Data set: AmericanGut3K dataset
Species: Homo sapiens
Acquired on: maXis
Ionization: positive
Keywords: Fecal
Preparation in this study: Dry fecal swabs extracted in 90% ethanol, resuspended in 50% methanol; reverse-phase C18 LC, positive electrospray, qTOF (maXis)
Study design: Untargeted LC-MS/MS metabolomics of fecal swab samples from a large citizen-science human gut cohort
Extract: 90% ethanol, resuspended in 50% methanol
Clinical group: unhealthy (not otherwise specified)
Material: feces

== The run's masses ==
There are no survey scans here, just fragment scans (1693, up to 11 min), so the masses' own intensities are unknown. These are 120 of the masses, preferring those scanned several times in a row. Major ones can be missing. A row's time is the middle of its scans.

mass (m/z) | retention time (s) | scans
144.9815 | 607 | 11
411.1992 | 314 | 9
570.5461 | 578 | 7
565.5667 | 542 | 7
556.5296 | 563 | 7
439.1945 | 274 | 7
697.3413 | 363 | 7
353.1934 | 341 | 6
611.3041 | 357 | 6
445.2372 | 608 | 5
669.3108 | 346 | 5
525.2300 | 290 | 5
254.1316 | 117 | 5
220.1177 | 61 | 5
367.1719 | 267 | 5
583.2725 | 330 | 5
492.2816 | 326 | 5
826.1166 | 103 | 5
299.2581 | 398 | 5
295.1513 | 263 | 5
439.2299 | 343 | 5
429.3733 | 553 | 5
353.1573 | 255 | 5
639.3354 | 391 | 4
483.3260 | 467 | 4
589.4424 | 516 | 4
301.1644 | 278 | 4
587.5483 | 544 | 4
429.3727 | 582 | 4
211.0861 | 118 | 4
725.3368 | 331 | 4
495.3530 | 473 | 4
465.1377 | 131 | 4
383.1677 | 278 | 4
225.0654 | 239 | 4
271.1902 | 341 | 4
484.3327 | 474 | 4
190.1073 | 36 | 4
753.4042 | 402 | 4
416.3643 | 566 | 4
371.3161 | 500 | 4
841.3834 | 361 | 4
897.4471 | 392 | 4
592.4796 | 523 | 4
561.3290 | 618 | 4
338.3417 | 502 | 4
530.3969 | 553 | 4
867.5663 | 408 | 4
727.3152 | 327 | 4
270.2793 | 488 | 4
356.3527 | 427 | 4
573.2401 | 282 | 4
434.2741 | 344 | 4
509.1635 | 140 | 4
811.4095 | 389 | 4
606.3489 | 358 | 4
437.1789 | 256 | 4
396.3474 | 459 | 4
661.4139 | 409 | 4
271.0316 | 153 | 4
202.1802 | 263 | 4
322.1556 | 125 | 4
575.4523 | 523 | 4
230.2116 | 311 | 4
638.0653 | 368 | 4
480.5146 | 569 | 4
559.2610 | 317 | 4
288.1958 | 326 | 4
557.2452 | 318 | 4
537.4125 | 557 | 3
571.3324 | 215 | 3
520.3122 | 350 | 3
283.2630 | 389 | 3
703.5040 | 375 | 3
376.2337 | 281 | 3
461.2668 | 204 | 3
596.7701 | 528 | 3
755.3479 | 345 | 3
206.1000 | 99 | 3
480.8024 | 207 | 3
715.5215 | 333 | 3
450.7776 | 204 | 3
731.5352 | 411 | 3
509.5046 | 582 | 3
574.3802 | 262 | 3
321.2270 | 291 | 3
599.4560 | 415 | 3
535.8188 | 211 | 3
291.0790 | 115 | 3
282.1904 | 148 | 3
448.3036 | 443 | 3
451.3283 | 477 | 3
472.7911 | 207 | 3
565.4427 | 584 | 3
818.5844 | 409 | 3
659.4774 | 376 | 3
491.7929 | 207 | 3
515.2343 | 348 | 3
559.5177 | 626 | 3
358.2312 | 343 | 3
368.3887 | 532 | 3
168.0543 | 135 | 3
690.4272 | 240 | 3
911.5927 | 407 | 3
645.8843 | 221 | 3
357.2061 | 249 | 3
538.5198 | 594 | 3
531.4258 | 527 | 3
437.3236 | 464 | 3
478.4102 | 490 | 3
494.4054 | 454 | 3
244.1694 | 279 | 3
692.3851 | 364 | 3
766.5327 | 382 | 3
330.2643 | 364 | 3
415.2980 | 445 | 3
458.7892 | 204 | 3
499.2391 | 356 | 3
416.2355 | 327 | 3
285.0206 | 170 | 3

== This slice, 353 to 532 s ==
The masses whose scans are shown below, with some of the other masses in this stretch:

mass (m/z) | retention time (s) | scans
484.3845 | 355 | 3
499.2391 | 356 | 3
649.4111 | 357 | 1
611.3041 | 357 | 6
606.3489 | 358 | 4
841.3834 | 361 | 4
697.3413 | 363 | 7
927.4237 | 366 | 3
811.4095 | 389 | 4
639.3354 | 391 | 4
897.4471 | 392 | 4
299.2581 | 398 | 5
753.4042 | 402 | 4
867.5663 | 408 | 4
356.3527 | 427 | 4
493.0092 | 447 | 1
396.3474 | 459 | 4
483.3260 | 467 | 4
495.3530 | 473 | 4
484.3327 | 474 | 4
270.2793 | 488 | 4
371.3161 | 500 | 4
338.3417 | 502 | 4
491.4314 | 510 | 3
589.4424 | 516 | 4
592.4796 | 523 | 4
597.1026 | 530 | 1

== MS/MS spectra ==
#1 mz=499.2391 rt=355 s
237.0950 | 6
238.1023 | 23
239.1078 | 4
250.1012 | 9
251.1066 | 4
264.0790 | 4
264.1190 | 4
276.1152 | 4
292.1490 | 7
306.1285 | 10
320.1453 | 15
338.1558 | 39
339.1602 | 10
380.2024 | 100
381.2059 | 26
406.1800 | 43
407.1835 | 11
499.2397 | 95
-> Likely CC(C)c1c(C(=O)Nc2ccccc2)c(-c2ccccc2)c(-c2ccc(F)cc2)n1CCCCC(=O)O (C31H31FN2O3, [M+H]+). Class: Pyrroles.
Assigned peaks:
238.1023 = C16H13FN+
250.1012 = C17H13FN+
292.1490 = C20H19FN+
320.1453 = C21H19FNO+
338.1558 = C21H21FNO2+
380.2024 = C24H27FNO2+
499.2397 = precursor
Candidates for C31H31FN2O3 [M+H]+, with the chance of each:
CC(C)c1c(C(=O)Nc2ccccc2)c(-c2ccccc2)c(-c2ccc(F)cc2)n1CCCCC(=O)O 0.73
not listed 0.27

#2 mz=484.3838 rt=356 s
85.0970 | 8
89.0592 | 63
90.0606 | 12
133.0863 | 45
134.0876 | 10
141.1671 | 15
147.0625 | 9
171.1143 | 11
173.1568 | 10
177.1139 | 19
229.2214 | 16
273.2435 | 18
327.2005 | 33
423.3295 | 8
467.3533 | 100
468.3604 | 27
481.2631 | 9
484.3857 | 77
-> Tentative composition C24H54NO8+. This scan alone may not settle the call.

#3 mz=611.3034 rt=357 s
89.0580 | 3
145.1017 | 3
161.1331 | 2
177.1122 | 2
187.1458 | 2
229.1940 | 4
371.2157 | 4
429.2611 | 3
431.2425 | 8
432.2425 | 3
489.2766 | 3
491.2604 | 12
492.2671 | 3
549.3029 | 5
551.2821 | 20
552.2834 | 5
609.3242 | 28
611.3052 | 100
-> Tentative composition C29H48NaO12+. This scan alone may not settle the call.
Assigned peaks:
145.1017 = C11H13+
177.1122 = C8H17O4+
229.1940 = C17H25+
492.2671 = C25H41NaO8+•
549.3029 = C28H46NaO9+ (loss of CH2O3)
551.2821 = C27H44NaO10+ (loss of C2H4O2)
611.3052 = precursor

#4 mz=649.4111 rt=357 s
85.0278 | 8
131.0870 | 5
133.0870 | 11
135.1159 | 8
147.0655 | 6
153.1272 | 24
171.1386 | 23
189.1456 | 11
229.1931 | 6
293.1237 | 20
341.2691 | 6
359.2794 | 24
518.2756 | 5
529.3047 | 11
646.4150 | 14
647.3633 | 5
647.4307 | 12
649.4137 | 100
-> C31H62NaO12+; most likely C31H62O12 as [M+Na]+. No structure assigned. This ion alone may not settle the call.
Assigned peaks:
85.0278 = C4H5O2+
135.1159 = C10H15+
147.0655 = C6H11O4+
153.1272 = C10H17O+
171.1386 = C10H19O2+
293.1237 = C12H21O8+
341.2691 = C20H37O4+
359.2794 = C20H39O5+
649.4137 = precursor

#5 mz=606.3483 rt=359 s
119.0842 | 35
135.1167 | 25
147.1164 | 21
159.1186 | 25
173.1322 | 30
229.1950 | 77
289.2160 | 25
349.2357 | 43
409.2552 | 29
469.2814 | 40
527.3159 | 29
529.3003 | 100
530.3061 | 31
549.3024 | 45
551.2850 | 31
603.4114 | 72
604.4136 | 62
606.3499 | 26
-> The ion is C29H52NO12+. This scan alone may not settle the call.
Assigned peaks:
119.0842 = C9H11+
135.1167 = C10H15+
147.1164 = C11H15+
173.1322 = C13H17+
229.1950 = C17H25+
289.2160 = C19H29O2+
349.2357 = C21H33O4+
409.2552 = C23H37O6+
469.2814 = C28H39NO5+•
529.3003 = C27H45O10+ (loss of C2H7NO2)
606.3499 = precursor

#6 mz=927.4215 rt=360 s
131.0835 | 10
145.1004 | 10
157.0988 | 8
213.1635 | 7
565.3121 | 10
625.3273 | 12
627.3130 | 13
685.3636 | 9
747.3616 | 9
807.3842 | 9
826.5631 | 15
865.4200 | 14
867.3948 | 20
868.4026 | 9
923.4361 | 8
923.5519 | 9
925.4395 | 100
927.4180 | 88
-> Mass differences fit C2H4O2 to 867.3948. Small ions: 145.1004 C11H13+.

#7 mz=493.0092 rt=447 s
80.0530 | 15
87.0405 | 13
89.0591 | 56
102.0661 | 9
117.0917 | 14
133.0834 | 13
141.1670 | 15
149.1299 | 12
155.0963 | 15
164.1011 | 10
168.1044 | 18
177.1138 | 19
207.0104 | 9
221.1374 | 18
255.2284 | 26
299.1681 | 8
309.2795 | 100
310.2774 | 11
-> Small ions: 117.0917 C6H13O2+, 89.0591 C4H9O2+.

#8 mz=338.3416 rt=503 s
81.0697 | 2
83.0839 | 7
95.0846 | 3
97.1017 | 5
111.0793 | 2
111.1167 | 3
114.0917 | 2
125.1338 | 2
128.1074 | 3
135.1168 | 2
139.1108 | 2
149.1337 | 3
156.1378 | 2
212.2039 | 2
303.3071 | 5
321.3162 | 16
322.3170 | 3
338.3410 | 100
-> C22H44NO+; most likely C22H43NO as [M+H]+. No structure assigned.
Assigned peaks:
81.0697 = C6H9+
95.0846 = C7H11+
97.1017 = C7H13+
111.0793 = C7H11O+
111.1167 = C8H15+
114.0917 = C6H12NO+
128.1074 = C7H14NO+
135.1168 = C10H15+
139.1108 = C9H15O+
156.1378 = C9H18NO+
321.3162 = C22H41O+ (loss of NH3)
338.3410 = precursor

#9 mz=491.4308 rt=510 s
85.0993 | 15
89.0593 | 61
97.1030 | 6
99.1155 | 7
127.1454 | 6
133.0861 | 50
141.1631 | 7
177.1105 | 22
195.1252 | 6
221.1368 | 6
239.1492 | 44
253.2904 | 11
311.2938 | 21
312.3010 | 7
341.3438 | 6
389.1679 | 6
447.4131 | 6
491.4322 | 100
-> C28H59O6+; most likely C28H58O6 as [M+H]+. No structure assigned. Class: Organooxygen compounds.
Assigned peaks:
141.1631 = C10H21+
239.1492 = C10H23O6+
491.4322 = precursor
Candidates for C28H58O6 [M+H]+, with the chance of each:
2-[2-[2-[2-(2-octadecoxyethoxy)ethoxy]ethoxy]ethoxy]ethanol, CCCCCCCCCCCCCCCCCCOCCOCCOCCOCCOCCO 0.46
not listed 0.54

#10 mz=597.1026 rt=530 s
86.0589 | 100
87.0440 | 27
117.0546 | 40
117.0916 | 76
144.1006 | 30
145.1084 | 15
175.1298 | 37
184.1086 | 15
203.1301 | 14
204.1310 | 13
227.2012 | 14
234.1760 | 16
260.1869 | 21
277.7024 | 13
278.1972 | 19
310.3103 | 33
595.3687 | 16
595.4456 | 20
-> Small ions: 117.0916 C6H13O2+, 117.0546 C5H9O3+, 87.0440 C4H7O2+, 86.0589 C4H8NO+.

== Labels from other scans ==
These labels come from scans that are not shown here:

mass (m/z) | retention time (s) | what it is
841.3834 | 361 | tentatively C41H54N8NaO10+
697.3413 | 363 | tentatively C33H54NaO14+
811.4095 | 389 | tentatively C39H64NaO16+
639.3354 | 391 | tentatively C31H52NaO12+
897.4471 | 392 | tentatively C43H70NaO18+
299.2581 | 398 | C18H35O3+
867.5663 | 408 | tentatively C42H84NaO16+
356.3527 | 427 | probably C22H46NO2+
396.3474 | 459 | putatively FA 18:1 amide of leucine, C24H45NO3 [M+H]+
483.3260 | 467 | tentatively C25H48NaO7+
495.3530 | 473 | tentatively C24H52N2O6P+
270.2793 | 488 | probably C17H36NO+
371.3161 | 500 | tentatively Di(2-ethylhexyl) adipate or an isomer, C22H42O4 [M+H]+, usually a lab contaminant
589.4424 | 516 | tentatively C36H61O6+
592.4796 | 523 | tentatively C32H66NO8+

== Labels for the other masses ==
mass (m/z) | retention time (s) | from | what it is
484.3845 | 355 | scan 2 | tentatively C24H54NO8+
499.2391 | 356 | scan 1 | likely CC(C)c1c(C(=O)Nc2ccccc2)c(-c2ccccc2)c(-c2ccc(F)cc2)n1CCCCC(=O)O, C31H31FN2O3 [M+H]+
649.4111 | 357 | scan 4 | probably C31H62O12 [M+Na]+
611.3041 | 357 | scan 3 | tentatively C29H48NaO12+
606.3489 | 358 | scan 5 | probably C29H52NO12+
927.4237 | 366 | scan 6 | unlabelled
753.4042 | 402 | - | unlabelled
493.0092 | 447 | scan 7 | unlabelled
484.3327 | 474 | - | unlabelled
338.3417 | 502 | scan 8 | probably C22H43NO [M+H]+
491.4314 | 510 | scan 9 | probably C28H58O6 [M+H]+
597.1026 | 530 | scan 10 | unlabelled